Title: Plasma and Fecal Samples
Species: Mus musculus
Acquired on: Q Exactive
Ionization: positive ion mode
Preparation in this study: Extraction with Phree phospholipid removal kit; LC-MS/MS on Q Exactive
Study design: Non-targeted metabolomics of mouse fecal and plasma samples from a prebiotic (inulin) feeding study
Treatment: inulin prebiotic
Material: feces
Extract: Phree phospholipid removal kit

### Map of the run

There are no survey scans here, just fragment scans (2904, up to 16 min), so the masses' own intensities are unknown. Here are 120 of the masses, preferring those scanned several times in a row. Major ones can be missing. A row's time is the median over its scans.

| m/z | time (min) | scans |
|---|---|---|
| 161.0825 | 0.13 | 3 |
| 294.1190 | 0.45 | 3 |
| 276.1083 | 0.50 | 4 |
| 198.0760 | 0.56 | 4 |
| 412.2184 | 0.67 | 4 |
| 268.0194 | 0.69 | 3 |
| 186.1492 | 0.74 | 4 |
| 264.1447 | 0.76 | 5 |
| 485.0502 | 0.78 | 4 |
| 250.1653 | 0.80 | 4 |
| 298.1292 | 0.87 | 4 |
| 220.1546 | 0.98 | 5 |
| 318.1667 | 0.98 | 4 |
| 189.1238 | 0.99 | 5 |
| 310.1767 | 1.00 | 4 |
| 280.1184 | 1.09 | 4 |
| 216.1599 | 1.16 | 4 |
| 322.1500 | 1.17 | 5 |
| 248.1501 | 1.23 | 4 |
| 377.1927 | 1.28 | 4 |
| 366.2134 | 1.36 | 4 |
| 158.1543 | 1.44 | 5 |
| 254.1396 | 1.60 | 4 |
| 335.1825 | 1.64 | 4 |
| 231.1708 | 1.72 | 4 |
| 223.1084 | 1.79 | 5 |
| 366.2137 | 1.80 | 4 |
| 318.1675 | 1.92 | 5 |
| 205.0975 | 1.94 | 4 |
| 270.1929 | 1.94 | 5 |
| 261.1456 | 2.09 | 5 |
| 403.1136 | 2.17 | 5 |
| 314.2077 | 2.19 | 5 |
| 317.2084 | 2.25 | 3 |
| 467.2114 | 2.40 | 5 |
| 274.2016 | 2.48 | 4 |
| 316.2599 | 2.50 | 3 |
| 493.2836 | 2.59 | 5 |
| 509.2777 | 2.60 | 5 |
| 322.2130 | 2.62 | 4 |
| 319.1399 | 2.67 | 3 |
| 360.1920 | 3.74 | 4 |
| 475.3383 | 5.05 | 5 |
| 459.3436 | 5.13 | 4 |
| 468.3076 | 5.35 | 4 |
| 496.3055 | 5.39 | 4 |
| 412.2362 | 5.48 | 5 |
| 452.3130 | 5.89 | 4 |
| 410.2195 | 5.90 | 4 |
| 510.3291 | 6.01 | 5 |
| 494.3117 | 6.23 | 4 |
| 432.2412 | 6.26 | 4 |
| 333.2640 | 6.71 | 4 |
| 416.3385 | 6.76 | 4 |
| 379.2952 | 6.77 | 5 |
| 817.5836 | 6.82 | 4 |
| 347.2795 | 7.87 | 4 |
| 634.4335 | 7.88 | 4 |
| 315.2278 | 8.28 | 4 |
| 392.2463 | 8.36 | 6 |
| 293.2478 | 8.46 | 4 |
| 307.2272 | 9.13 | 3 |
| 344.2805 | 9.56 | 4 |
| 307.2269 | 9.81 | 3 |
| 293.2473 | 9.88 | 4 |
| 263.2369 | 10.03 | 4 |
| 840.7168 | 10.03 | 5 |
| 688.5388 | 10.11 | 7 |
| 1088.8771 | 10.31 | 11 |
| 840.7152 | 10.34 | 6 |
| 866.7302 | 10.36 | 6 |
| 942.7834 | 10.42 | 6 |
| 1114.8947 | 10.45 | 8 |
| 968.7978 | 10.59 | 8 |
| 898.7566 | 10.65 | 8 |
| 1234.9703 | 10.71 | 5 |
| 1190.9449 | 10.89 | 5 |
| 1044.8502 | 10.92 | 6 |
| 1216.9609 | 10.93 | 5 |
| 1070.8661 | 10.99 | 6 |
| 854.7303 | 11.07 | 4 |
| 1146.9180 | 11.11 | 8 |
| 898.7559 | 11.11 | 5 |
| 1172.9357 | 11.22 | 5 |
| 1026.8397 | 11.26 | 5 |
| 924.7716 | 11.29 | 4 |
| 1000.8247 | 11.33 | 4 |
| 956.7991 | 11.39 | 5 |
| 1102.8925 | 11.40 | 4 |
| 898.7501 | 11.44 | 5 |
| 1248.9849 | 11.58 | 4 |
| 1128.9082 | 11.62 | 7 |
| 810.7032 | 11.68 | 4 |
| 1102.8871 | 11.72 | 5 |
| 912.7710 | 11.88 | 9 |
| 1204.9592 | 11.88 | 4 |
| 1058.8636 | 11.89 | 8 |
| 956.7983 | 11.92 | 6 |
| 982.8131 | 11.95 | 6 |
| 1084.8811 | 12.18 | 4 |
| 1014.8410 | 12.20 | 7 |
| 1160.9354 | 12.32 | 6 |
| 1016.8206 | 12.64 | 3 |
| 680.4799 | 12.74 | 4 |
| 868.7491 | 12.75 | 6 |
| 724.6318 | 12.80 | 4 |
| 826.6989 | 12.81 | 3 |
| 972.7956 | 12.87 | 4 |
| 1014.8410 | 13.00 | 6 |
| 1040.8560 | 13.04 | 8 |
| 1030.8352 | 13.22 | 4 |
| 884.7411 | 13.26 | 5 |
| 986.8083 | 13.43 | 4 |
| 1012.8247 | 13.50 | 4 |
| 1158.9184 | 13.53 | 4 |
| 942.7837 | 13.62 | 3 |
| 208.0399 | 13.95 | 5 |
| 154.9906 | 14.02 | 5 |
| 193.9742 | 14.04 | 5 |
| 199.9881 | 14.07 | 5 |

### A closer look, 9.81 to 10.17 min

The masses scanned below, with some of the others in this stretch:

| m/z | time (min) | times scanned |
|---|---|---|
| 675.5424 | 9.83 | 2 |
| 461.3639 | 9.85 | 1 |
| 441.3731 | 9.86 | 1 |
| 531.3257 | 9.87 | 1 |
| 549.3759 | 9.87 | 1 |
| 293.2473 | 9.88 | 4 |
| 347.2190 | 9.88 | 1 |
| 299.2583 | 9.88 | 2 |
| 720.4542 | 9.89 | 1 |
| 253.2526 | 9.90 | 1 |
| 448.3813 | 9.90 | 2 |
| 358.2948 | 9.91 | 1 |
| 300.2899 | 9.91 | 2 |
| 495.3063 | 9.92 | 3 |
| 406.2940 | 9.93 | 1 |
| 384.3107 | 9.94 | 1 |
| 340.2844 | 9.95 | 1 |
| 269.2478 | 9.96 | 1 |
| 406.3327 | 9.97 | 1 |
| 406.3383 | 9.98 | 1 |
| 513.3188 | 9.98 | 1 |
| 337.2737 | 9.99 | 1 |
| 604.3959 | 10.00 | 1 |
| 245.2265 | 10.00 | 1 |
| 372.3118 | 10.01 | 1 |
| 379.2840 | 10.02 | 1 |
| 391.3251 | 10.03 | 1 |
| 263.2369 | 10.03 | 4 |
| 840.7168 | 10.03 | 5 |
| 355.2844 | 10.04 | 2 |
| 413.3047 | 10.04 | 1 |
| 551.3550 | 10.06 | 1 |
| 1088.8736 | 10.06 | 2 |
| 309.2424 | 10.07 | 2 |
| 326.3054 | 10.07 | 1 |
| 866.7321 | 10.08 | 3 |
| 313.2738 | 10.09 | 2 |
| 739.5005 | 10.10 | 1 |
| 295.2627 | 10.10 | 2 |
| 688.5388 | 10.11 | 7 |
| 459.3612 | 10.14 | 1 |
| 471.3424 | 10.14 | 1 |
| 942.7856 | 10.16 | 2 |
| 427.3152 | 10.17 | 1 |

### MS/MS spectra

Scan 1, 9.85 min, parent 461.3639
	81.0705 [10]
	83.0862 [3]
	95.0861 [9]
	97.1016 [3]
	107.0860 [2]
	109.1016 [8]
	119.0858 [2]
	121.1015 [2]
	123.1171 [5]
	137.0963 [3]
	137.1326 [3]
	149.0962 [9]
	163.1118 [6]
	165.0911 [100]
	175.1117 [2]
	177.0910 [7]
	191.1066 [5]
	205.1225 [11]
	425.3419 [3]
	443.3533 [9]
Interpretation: Composition C29H49O4+; not identified further. Estimated probability 1.00.
Peak formulas, by exact mass:
- 81.0705 C6H9+
- 95.0861 C7H11+
- 109.1016 C8H13+
- 123.1171 C9H15+
- 149.0962 C10H13O+
- 163.1118 C11H15O+
- 165.0911 C10H13O2+
- 177.0910 C11H13O2+
- 191.1066 C12H15O2+
- 205.1225 C13H17O2+
- 443.3533 C29H47O3+ (H2O lost)

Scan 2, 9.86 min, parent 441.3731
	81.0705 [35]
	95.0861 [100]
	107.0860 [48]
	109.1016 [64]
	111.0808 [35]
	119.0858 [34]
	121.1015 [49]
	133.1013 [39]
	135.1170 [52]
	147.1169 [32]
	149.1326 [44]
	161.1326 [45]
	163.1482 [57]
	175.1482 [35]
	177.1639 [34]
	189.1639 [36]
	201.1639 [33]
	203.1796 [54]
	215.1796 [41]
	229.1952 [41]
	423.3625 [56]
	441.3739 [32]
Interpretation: Composition C30H49O2+; not identified further. Estimated probability 1.00.
Peak formulas, by exact mass:
- 81.0705 C6H9+
- 95.0861 C7H11+
- 107.0860 C8H11+
- 109.1016 C8H13+
- 111.0808 C7H11O+
- 119.0858 C9H11+
- 121.1015 C9H13+
- 133.1013 C10H13+
- 135.1170 C10H15+
- 147.1169 C11H15+
- 149.1326 C11H17+
- 161.1326 C12H17+
- 163.1482 C12H19+
- 175.1482 C13H19+
- 177.1639 C13H21+
- 189.1639 C14H21+
- 201.1639 C15H21+
- 203.1796 C15H23+
- 215.1796 C16H23+
- 229.1952 C17H25+
- 423.3625 C30H47O+ (H2O lost)
- 441.3739 C30H49O2+ precursor

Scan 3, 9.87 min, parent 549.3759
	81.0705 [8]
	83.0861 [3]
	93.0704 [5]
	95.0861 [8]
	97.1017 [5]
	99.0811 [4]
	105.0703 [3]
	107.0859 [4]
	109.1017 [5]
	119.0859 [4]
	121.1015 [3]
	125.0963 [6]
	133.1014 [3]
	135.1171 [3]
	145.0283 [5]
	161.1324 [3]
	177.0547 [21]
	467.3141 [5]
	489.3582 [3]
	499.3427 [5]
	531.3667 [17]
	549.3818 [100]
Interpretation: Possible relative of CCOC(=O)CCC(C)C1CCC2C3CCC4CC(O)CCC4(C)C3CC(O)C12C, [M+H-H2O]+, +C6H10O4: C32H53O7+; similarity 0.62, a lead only. Ranked ion formulas (unconfirmed): C32H53O7+ 0.51; C30H54NaO7+ 0.16. If C32H53O7+: fragment formulas: 531.3667 C32H51O6+, 499.3427 C31H47O5+, 489.3582 C30H49O5+, 467.3141 C30H43O4+, 177.0547 C10H9O3+, 161.1324 C12H17+, 145.0283 C9H5O2+, 135.1171 C10H15+, 133.1014 C10H13+, 125.0963 C8H13O+, 121.1015 C9H13+, 119.0859 C9H11+, 109.1017 C8H13+, 107.0859 C8H11+, 105.0703 C8H9+, 99.0811 C6H11O+, 97.1017 C7H13+, 95.0861 C7H11+, 93.0704 C7H9+, 83.0861 C6H11+, 81.0705 C6H9+. Losses from the precursor: H2O to 531.3667.

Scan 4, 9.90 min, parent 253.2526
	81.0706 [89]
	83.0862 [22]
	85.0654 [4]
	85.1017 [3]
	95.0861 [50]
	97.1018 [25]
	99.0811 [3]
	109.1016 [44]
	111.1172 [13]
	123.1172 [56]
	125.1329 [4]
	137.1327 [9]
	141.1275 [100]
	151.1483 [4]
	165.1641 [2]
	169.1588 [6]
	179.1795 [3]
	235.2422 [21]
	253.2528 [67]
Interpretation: Composition C17H33O+; not identified further. Estimated probability 1.00.
Peak formulas, by exact mass:
- 81.0706 C6H9+
- 83.0862 C6H11+
- 95.0861 C7H11+
- 97.1018 C7H13+
- 109.1016 C8H13+
- 111.1172 C8H15+
- 123.1172 C9H15+
- 137.1327 C10H17+
- 141.1275 C9H17O+
- 151.1483 C11H19+
- 169.1588 C11H21O+ (C6H12 lost)
- 235.2422 C17H31+ (H2O lost)
- 253.2528 C17H33O+ precursor

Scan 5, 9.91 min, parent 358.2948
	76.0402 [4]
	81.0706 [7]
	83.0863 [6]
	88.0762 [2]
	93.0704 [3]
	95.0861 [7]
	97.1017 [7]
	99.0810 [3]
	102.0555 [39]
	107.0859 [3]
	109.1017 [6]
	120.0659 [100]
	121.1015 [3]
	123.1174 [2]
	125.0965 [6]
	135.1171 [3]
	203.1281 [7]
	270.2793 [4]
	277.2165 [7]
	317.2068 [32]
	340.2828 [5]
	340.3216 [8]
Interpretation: Composition C20H40NO4+; not identified further. Estimated probability 1.00. Class: Carboxylic acids and derivatives.
Peak formulas, by exact mass:
- 81.0706 C6H9+
- 83.0863 C6H11+
- 95.0861 C7H11+
- 97.1017 C7H13+
- 102.0555 C4H8NO2+
- 109.1017 C8H13+
- 120.0659 C4H10NO3+
- 125.0965 C8H13O+
- 203.1281 C10H19O4+
- 277.2165 C18H29O2+

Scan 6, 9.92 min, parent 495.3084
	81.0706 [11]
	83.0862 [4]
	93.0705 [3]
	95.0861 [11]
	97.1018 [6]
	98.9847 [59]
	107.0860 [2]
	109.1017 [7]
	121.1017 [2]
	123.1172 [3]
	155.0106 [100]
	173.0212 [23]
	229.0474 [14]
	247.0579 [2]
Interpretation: Ion C24H48O8P+, likely [M+H]+ of C24H47O8P; structure open. Estimated probability 0.99. Class: Glycerophospholipids.
Peak formulas, by exact mass:
- 81.0706 C6H9+
- 83.0862 C6H11+
- 95.0861 C7H11+
- 97.1018 C7H13+
- 98.9847 H4O4P+
- 109.1017 C8H13+
- 155.0106 C3H8O5P+
- 173.0212 C3H10O6P+
- 229.0474 C6H14O7P+

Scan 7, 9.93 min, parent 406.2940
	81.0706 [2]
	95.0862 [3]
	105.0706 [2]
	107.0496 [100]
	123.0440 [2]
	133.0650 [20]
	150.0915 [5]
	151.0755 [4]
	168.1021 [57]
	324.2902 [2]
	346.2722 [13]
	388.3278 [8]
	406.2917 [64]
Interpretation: Ion C22H41NNaO4+, likely [M+Na]+ of C22H41NO4; structure open. This ion alone may not settle the call. Estimated probability 0.90.
Peak formulas, by exact mass:
- 107.0496 C7H7O+
- 133.0650 C9H9O+
- 150.0915 C9H12NO+
- 151.0755 C9H11O2+
- 168.1021 C9H14NO2+
- 346.2722 C20H37NNaO2+ (C2H4O2 lost)
- 406.2917 C22H41NNaO4+ precursor

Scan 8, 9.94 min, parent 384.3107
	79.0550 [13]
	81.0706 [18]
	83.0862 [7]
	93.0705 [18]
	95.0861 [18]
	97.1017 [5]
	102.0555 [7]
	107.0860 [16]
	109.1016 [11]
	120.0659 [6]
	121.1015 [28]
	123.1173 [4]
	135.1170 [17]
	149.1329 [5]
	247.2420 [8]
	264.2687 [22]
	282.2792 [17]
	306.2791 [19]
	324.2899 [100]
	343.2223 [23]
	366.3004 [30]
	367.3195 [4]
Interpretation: Appears at about the same time as scan 7, and the two masses fit one molecule, C22H41NO4, as [M+Na]+ there and [M+H]+ here. So this ion is probably C22H42NO4+.
Peak formulas, by exact mass:
- 79.0550 C6H7+
- 81.0706 C6H9+
- 83.0862 C6H11+
- 93.0705 C7H9+
- 95.0861 C7H11+
- 97.1017 C7H13+
- 102.0555 C4H8NO2+
- 107.0860 C8H11+
- 109.1016 C8H13+
- 120.0659 C4H10NO3+
- 121.1015 C9H13+
- 123.1173 C9H15+
- 135.1170 C10H15+
- 149.1329 C11H17+
- 247.2420 C18H31+
- 264.2687 C18H34N+
- 282.2792 C18H36NO+
- 306.2791 C20H36NO+ (C2H6O3 lost)
- 324.2899 C20H38NO2+ (C2H4O2 lost)
- 366.3004 C22H40NO3+ (H2O lost)

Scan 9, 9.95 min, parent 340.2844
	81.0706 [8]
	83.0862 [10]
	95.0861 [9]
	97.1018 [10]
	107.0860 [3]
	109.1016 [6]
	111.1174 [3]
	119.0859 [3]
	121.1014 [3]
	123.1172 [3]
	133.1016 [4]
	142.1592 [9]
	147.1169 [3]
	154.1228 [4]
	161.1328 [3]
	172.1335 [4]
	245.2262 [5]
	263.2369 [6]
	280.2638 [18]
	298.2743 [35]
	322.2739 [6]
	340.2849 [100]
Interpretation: Composition C20H38NO3+; not identified further. Estimated probability 1.00.
Peak formulas, by exact mass:
- 81.0706 C6H9+
- 83.0862 C6H11+
- 95.0861 C7H11+
- 97.1018 C7H13+
- 107.0860 C8H11+
- 109.1016 C8H13+
- 111.1174 C8H15+
- 119.0859 C9H11+
- 121.1014 C9H13+
- 123.1172 C9H15+
- 133.1016 C10H13+
- 142.1592 C9H20N+
- 147.1169 C11H15+
- 154.1228 C9H16NO+
- 161.1328 C12H17+
- 172.1335 C9H18NO2+
- 245.2262 C18H29+
- 263.2369 C18H31O+ (C2H7NO2 lost)
- 280.2638 C18H34NO+ (C2H4O2 lost)
- 298.2743 C18H36NO2+ (C2H2O lost)
- 322.2739 C20H36NO2+ (H2O lost)
- 340.2849 C20H38NO3+ precursor

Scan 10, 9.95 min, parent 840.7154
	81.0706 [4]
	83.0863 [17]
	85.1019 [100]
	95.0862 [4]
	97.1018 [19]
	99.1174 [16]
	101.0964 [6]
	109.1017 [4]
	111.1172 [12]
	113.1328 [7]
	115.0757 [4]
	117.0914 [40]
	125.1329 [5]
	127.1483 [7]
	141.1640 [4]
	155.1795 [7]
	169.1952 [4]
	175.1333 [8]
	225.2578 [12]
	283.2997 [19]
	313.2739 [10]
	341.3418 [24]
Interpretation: Ion C46H98NO11+, likely [M+NH4]+ of C46H94O11; structure open. Estimated probability 0.89.
Ranked candidates for C46H94O11 [M+NH4]+:
- CCCCCCCCCCCCCCCCOCC(C)OCC(C)OCC(C)OCC(C)OCC(C)OCC(C)OCC(C)OCC(C)OCC(C)OCC(C)O (in silico): 20%
- something else: 80%
Peak formulas, by exact mass:
- 83.0863 C6H11+
- 85.1019 C6H13+
- 95.0862 C7H11+
- 97.1018 C7H13+
- 99.1174 C7H15+
- 101.0964 C6H13O+
- 111.1172 C8H15+
- 113.1328 C8H17+
- 115.0757 C6H11O2+
- 117.0914 C6H13O2+
- 125.1329 C9H17+
- 127.1483 C9H19+
- 141.1640 C10H21+
- 155.1795 C11H23+
- 175.1333 C9H19O3+
- 225.2578 C16H33+
- 283.2997 C19H39O+
- 313.2739 C19H37O3+
- 341.3418 C22H45O2+

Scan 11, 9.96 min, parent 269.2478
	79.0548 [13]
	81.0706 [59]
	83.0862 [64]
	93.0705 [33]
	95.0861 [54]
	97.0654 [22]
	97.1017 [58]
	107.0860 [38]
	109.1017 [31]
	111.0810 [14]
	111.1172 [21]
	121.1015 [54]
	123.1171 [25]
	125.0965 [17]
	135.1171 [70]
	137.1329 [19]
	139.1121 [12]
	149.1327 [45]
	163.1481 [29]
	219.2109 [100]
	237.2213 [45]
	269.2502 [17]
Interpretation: Composition C17H33O2+; not identified further. Estimated probability 1.00.
Ranked candidates for C17H34O3 [M+H-H2O]+:
- methyl 7-hydroxyhexadecanoate, CCCCCCCCCC(O)CCCCCC(=O)OC: 7%
- methyl 10-hydroxyhexadecanoate, CCCCCCC(O)CCCCCCCCC(=O)OC: 7%
- methyl 8-hydroxyhexadecanoate, CCCCCCCCC(O)CCCCCCC(=O)OC: 6%
- methyl 6-hydroxyhexadecanoate, CCCCCCCCCCC(O)CCCCC(=O)OC: 5%
- methyl 9-hydroxyhexadecanoate, CCCCCCCC(O)CCCCCCCC(=O)OC: 3%
- something else: 72%
Peak formulas, by exact mass:
- 79.0548 C6H7+
- 81.0706 C6H9+
- 83.0862 C6H11+
- 93.0705 C7H9+
- 95.0861 C7H11+
- 97.0654 C6H9O+
- 97.1017 C7H13+
- 107.0860 C8H11+
- 109.1017 C8H13+
- 111.0810 C7H11O+
- 111.1172 C8H15+
- 121.1015 C9H13+
- 123.1171 C9H15+
- 125.0965 C8H13O+
- 135.1171 C10H15+
- 137.1329 C10H17+
- 139.1121 C9H15O+
- 219.2109 C16H27+
- 237.2213 C16H29O+ (CH4O lost)
- 269.2502 C17H33O2+ precursor

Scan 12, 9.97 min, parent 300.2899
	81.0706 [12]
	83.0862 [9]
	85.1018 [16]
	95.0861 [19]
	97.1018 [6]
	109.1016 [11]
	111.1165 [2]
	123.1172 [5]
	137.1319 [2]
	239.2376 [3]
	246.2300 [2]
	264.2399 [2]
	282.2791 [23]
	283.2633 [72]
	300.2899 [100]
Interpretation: Likely Palmitoylethanolamide, CCCCCCCCCCCCCCCC(=O)NCCO or a close isomer (C18H37NO2, [M+H]+). Estimated probability 0.76.
Peak formulas, by exact mass:
- 81.0706 C6H9+
- 83.0862 C6H11+
- 85.1018 C6H13+
- 95.0861 C7H11+
- 97.1018 C7H13+
- 109.1016 C8H13+
- 123.1172 C9H15+
- 239.2376 C16H31O+ (C2H7NO lost)
- 282.2791 C18H36NO+ (H2O lost)
- 283.2633 C18H35O2+ (NH3 lost)
- 300.2899 C18H38NO2+ precursor

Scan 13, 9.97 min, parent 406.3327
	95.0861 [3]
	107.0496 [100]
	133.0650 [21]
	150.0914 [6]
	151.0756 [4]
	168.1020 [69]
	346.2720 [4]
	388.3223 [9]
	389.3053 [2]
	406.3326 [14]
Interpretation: Ion C25H44NO3+, likely [M+H]+ of C25H43NO3; structure open. Estimated probability 1.00.
Ranked candidates for C25H43NO3 [M+H]+:
- CCCCCCCCCCCCCCCC(=O)NC(CO)Cc1ccc(O)cc1 (in silico): 17%
- something else: 83%
Peak formulas, by exact mass:
- 107.0496 C7H7O+
- 133.0650 C9H9O+
- 150.0914 C9H12NO+
- 151.0756 C9H11O2+
- 168.1020 C9H14NO2+
- 388.3223 C25H42NO2+ (H2O lost)
- 406.3326 C25H44NO3+ precursor

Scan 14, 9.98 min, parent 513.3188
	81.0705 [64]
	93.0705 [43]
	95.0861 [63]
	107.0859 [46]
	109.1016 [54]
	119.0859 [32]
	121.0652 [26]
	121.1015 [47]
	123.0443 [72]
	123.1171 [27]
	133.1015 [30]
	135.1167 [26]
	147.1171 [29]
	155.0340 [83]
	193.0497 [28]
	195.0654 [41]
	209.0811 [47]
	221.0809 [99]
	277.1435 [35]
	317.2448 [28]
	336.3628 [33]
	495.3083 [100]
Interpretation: Ion formula probably C31H45O6+. Estimated probability 0.69.
Peak formulas, by exact mass:
- 81.0705 C6H9+
- 93.0705 C7H9+
- 95.0861 C7H11+
- 107.0859 C8H11+
- 109.1016 C8H13+
- 119.0859 C9H11+
- 121.0652 C8H9O+
- 121.1015 C9H13+
- 123.0443 C7H7O2+
- 123.1171 C9H15+
- 133.1015 C10H13+
- 135.1167 C10H15+
- 147.1171 C11H15+
- 155.0340 C7H7O4+
- 193.0497 C10H9O4+
- 195.0654 C10H11O4+
- 209.0811 C11H13O4+
- 221.0809 C12H13O4+
- 277.1435 C16H21O4+

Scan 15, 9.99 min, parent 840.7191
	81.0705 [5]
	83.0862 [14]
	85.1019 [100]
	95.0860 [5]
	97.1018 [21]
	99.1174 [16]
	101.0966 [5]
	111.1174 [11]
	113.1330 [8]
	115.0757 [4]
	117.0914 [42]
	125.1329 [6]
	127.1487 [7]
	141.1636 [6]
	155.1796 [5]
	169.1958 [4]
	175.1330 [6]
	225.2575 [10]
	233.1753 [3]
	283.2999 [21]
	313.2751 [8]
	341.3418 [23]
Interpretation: Ion C46H98NO11+, likely [M+NH4]+ of C46H94O11; structure open. A better scan would help confirm this. Estimated probability 0.82.
Ranked candidates for C46H94O11 [M+NH4]+:
- CCCCCCCCCCCCCCCCOCC(C)OCC(C)OCC(C)OCC(C)OCC(C)OCC(C)OCC(C)OCC(C)OCC(C)OCC(C)O (in silico): 17%
- something else: 83%
Peak formulas, by exact mass:
- 81.0705 C6H9+
- 83.0862 C6H11+
- 85.1019 C6H13+
- 95.0860 C7H11+
- 97.1018 C7H13+
- 99.1174 C7H15+
- 101.0966 C6H13O+
- 111.1174 C8H15+
- 113.1330 C8H17+
- 117.0914 C6H13O2+
- 125.1329 C9H17+
- 127.1487 C9H19+
- 141.1636 C10H21+
- 155.1796 C11H23+
- 175.1330 C9H19O3+
- 225.2575 C16H33+
- 283.2999 C19H39O+
- 313.2751 C19H37O3+
- 341.3418 C22H45O2+

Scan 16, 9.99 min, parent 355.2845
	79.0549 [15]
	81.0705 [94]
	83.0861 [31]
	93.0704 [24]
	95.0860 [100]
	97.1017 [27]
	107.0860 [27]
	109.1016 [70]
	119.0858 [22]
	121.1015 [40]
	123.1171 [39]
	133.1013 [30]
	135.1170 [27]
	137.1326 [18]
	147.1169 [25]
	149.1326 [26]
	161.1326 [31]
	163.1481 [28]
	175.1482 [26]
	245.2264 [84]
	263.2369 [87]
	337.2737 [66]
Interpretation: Ion C21H39O4+, likely [M+H]+ of C21H38O4; structure open. Estimated probability 0.96.
Peak formulas, by exact mass:
- 79.0549 C6H7+
- 81.0705 C6H9+
- 83.0861 C6H11+
- 93.0704 C7H9+
- 95.0860 C7H11+
- 97.1017 C7H13+
- 107.0860 C8H11+
- 109.1016 C8H13+
- 119.0858 C9H11+
- 121.1015 C9H13+
- 123.1171 C9H15+
- 133.1013 C10H13+
- 135.1170 C10H15+
- 137.1326 C10H17+
- 147.1169 C11H15+
- 149.1326 C11H17+
- 161.1326 C12H17+
- 163.1481 C12H19+
- 175.1482 C13H19+
- 245.2264 C18H29+
- 263.2369 C18H31O+ (C3H8O3 lost)
- 337.2737 C21H37O3+ (H2O lost)

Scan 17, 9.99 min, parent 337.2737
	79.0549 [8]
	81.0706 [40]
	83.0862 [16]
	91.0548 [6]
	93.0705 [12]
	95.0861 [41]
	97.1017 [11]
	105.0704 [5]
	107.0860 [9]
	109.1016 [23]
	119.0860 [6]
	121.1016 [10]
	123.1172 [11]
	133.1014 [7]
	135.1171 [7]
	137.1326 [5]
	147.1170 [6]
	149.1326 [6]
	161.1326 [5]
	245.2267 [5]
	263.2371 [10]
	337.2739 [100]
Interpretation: Comes out with scan 16, and together they fit one molecule, C21H38O4, as [M+H]+ there and [M+H-H2O]+ here. So this ion is probably C21H37O3+.
Peak formulas, by exact mass:
- 79.0549 C6H7+
- 81.0706 C6H9+
- 83.0862 C6H11+
- 91.0548 C7H7+
- 93.0705 C7H9+
- 95.0861 C7H11+
- 97.1017 C7H13+
- 105.0704 C8H9+
- 107.0860 C8H11+
- 109.1016 C8H13+
- 119.0860 C9H11+
- 121.1016 C9H13+
- 123.1172 C9H15+
- 133.1014 C10H13+
- 135.1171 C10H15+
- 137.1326 C10H17+
- 147.1170 C11H15+
- 149.1326 C11H17+
- 161.1326 C12H17+
- 245.2267 C18H29+ (C3H8O3 lost)
- 263.2371 C18H31O+ (C3H6O2 lost)
- 337.2739 C21H37O3+ precursor

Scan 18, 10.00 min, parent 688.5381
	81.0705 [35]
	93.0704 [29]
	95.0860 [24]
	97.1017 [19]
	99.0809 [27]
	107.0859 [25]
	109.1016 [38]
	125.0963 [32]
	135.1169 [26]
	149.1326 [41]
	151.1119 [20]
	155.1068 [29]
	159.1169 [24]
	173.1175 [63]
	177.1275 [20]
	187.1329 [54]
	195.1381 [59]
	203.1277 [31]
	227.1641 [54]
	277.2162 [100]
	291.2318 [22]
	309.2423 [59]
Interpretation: Ranked ion formulas (unconfirmed): C38H74NO9+ 0.49. Low-mass fragments fit 159.1169 C12H15+, 149.1326 C11H17+, 135.1169 C10H15+, 109.1016 C8H13+, 107.0859 C8H11+, 99.0809 C6H11O+, 97.1017 C7H13+, 95.0860 C7H11+, 93.0704 C7H9+, 81.0705 C6H9+.

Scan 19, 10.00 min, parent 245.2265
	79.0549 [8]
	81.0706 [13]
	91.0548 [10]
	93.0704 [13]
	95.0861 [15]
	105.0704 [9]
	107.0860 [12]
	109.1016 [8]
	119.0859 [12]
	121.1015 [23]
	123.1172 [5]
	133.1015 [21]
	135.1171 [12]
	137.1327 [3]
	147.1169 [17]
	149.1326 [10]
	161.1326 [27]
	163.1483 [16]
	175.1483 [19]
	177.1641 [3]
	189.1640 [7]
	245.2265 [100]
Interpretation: Composition C18H29+; not identified further. Estimated probability 1.00.
Peak formulas, by exact mass:
- 79.0549 C6H7+
- 81.0706 C6H9+
- 91.0548 C7H7+
- 93.0704 C7H9+
- 95.0861 C7H11+
- 105.0704 C8H9+
- 107.0860 C8H11+
- 109.1016 C8H13+
- 119.0859 C9H11+
- 121.1015 C9H13+
- 123.1172 C9H15+
- 133.1015 C10H13+
- 135.1171 C10H15+
- 137.1327 C10H17+
- 147.1169 C11H15+ (C7H14 lost)
- 149.1326 C11H17+ (C7H12 lost)
- 161.1326 C12H17+ (C6H12 lost)
- 163.1483 C12H19+ (C6H10 lost)
- 175.1483 C13H19+ (C5H10 lost)
- 177.1641 C13H21+ (C5H8 lost)
- 189.1640 C14H21+ (C4H8 lost)
- 245.2265 C18H29+ precursor

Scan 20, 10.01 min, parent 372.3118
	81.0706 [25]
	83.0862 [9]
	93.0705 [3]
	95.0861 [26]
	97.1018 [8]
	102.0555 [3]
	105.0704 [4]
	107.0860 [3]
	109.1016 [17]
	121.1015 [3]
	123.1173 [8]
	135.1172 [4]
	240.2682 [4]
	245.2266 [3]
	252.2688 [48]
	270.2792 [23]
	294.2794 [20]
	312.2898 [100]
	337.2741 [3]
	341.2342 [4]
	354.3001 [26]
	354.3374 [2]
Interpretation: Appears at about the same time as scan 16, and the two masses fit one molecule, C21H38O4, as [M+H]+ there and [M+NH4]+ here. The ion is then C21H42NO4+.
Peak formulas, by exact mass:
- 81.0706 C6H9+
- 83.0862 C6H11+
- 95.0861 C7H11+
- 97.1018 C7H13+
- 105.0704 C8H9+
- 109.1016 C8H13+
- 123.1173 C9H15+
- 240.2682 C16H34N+
- 252.2688 C17H34N+
- 270.2792 C17H36NO+
- 294.2794 C19H36NO+ (C2H6O3 lost)
- 312.2898 C19H38NO2+ (C2H4O2 lost)
- 354.3001 C21H40NO3+ (H2O lost)

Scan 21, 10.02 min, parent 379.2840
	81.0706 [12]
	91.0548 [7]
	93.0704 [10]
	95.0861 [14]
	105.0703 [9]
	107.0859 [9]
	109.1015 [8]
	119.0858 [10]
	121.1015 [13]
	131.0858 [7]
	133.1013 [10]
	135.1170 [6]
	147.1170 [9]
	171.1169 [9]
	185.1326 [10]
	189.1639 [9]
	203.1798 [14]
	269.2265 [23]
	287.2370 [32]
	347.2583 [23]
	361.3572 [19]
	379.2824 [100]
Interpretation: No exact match. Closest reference: MG 18:3 ([M+H]+ 353.2686), shifted by +26.0157 (+C2H2). (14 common, 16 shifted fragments) Ion C23H39O4+, neutral C23H38O4. The formula is firmer than the structure.
Peak formulas, by exact mass:
- 81.0706 C6H9+
- 91.0548 C7H7+
- 93.0704 C7H9+
- 95.0861 C7H11+
- 105.0703 C8H9+
- 107.0859 C8H11+
- 109.1015 C8H13+
- 119.0858 C9H11+
- 121.1015 C9H13+
- 131.0858 C10H11+
- 133.1013 C10H13+
- 135.1170 C10H15+
- 147.1170 C11H15+
- 171.1169 C13H15+
- 185.1326 C14H17+
- 189.1639 C14H21+
- 203.1798 C15H23+
- 269.2265 C20H29+
- 287.2370 C20H31O+ (C3H8O3 lost)
- 379.2824 C23H39O4+ precursor

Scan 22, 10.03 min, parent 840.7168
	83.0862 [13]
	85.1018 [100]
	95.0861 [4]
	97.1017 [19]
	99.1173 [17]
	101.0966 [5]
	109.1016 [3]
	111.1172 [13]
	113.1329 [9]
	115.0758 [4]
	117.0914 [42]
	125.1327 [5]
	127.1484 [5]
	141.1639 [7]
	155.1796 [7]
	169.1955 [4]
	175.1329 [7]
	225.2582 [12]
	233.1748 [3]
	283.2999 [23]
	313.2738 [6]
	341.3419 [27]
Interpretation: Ion C46H98NO11+, likely [M+NH4]+ of C46H94O11; structure open. Estimated probability 0.89.
Ranked candidates for C46H94O11 [M+NH4]+:
- CCCCCCCCCCCCCCCCOCC(C)OCC(C)OCC(C)OCC(C)OCC(C)OCC(C)OCC(C)OCC(C)OCC(C)OCC(C)O (in silico): 20%
- something else: 80%
Peak formulas, by exact mass:
- 83.0862 C6H11+
- 85.1018 C6H13+
- 97.1017 C7H13+
- 99.1173 C7H15+
- 101.0966 C6H13O+
- 111.1172 C8H15+
- 113.1329 C8H17+
- 117.0914 C6H13O2+
- 125.1327 C9H17+
- 127.1484 C9H19+
- 141.1639 C10H21+
- 155.1796 C11H23+
- 169.1955 C12H25+
- 175.1329 C9H19O3+
- 225.2582 C16H33+
- 283.2999 C19H39O+
- 313.2738 C19H37O3+
- 341.3419 C22H45O2+

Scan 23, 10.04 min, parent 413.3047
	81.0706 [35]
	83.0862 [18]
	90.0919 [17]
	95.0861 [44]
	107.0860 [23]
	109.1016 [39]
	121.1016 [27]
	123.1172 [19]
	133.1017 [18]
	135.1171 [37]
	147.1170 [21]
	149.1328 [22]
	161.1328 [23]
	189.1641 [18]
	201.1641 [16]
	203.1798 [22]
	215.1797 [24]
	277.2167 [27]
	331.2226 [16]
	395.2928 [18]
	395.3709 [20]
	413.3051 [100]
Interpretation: Ion formula probably C27H41O3+. Estimated probability 0.81.
Peak formulas, by exact mass:
- 81.0706 C6H9+
- 83.0862 C6H11+
- 95.0861 C7H11+
- 107.0860 C8H11+
- 109.1016 C8H13+
- 121.1016 C9H13+
- 123.1172 C9H15+
- 133.1017 C10H13+
- 135.1171 C10H15+
- 147.1170 C11H15+
- 149.1328 C11H17+
- 161.1328 C12H17+
- 189.1641 C14H21+
- 201.1641 C15H21+
- 203.1798 C15H23+
- 215.1797 C16H23+
- 277.2167 C18H29O2+
- 413.3051 C27H41O3+ precursor

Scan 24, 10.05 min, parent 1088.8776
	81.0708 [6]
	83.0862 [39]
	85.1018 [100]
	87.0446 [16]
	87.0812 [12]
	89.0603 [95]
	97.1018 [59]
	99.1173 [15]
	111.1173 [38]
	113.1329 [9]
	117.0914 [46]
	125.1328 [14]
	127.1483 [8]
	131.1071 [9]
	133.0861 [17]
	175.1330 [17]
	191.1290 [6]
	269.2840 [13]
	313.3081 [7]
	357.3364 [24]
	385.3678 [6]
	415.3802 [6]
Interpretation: Low-mass fragments fit 131.1071 C7H15O2+, 127.1483 C9H19+, 125.1328 C9H17+, 117.0914 C6H13O2+, 113.1329 C8H17+, 111.1173 C8H15+, 99.1173 C7H15+, 97.1018 C7H13+, 89.0603 C4H9O2+, 87.0812 C5H11O+, 87.0446 C4H7O2+, 85.1018 C6H13+, 83.0862 C6H11+, 81.0708 C6H9+.

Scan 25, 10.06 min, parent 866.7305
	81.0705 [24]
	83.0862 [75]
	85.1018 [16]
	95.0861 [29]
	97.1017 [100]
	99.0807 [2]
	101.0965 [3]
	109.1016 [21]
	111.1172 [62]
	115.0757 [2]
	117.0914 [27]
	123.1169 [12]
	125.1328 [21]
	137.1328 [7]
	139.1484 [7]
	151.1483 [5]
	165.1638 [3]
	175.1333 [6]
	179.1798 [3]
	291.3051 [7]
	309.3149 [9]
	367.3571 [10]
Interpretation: Low-mass fragments fit 139.1484 C10H19+, 137.1328 C10H17+, 125.1328 C9H17+, 123.1169 C9H15+, 117.0914 C6H13O2+, 111.1172 C8H15+, 109.1016 C8H13+, 97.1017 C7H13+, 95.0861 C7H11+, 85.1018 C6H13+, 83.0862 C6H11+, 81.0705 C6H9+.

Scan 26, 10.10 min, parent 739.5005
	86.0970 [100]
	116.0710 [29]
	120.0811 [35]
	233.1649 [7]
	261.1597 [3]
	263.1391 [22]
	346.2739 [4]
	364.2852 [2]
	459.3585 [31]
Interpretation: Ion C42H67N4O7+, likely [M+H]+ of C42H66N4O7; structure open. Estimated probability 0.92. Class: Carboxylic acids and derivatives.
Ranked candidates for C42H66N4O7 [M+H]+:
- CCCCCC=CCC=CCCCCCCCC(=O)NC(C(=O)NC(C(=O)NC(Cc1ccccc1)C(=O)N1CCCC1C(=O)O)C(C)CC)C(C)O (in silico): 18%
- something else: 82%
Peak formulas, by exact mass:
- 86.0970 C5H12N+
- 116.0710 C5H10NO2+
- 120.0811 C8H10N+
- 233.1649 C14H21N2O+
- 263.1391 C14H19N2O3+
- 346.2739 C22H36NO2+
- 459.3585 C28H47N2O3+

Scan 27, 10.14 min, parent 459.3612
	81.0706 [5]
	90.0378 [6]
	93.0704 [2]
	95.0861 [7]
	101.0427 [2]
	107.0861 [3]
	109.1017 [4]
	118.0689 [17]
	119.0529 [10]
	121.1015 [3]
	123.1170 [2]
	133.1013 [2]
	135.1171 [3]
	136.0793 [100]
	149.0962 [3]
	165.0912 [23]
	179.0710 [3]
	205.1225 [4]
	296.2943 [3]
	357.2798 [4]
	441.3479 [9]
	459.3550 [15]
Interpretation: Ranked ion formulas (unconfirmed): C25H51N2O3S+ 0.41. Low-mass fragments fit 95.0861 C7H11+.

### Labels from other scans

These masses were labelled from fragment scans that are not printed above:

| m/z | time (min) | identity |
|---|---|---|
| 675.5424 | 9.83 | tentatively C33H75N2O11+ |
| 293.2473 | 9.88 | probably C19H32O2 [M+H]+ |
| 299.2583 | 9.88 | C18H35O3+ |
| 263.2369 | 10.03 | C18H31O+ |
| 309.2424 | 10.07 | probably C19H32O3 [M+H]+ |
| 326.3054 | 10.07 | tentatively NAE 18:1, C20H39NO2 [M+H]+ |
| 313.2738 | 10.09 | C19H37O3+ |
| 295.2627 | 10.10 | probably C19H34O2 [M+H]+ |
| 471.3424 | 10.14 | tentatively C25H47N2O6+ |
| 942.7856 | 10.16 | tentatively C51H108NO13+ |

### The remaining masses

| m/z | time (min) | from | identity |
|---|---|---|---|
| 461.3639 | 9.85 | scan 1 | C29H49O4+ |
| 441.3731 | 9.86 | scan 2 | C30H49O2+ |
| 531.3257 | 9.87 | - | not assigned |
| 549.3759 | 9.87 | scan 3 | not assigned |
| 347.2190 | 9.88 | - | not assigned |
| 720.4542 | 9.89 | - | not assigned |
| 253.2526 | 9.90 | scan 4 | C17H33O+ |
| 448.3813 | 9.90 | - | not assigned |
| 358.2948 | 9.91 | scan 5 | C20H40NO4+ |
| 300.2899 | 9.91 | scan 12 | likely Palmitoylethanolamide or an isomer, C18H37NO2 [M+H]+ |
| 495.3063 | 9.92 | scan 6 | probably C24H47O8P [M+H]+ |
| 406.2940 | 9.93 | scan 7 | probably C22H41NO4 [M+Na]+ |
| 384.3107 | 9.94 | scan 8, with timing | probably [M+H]+ of the molecule that gives 406.2940 (C22H41NO4) |
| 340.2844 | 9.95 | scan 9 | C20H38NO3+ |
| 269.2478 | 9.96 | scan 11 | C17H33O2+ |
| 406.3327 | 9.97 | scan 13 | probably C25H43NO3 [M+H]+ |
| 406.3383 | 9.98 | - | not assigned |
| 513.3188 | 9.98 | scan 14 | tentatively C31H45O6+ |
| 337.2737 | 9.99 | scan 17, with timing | probably [M+H-H2O]+ of the molecule that gives 355.2844 (C21H38O4) |
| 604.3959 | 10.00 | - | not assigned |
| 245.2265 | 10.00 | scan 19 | C18H29+ |
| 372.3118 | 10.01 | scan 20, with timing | probably [M+NH4]+ of the molecule that gives 355.2844 (C21H38O4) |
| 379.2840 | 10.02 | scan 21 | probably C23H38O4 [M+H]+ |
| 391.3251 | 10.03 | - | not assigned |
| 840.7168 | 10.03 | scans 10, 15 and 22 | probably C46H94O11 [M+NH4]+ |
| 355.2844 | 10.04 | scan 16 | probably C21H38O4 [M+H]+ |
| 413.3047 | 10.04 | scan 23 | tentatively C27H41O3+ |
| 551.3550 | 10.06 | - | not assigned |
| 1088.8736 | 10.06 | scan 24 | not assigned |
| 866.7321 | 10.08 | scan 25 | not assigned |
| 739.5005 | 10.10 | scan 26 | probably C42H66N4O7 [M+H]+ |
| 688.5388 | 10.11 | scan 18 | not assigned |
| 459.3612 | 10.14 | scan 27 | not assigned |
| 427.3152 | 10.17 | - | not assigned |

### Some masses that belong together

- At 9.93 min, 2 masses probably come from one molecule, C22H41NO4: 406.2940 [M+Na]+ and 384.3107 [M+H]+.
- At 10.04 min, 3 masses probably come from one molecule, C21H38O4: 355.2844 [M+H]+, 372.3118 [M+NH4]+ and 337.2737 [M+H-H2O]+.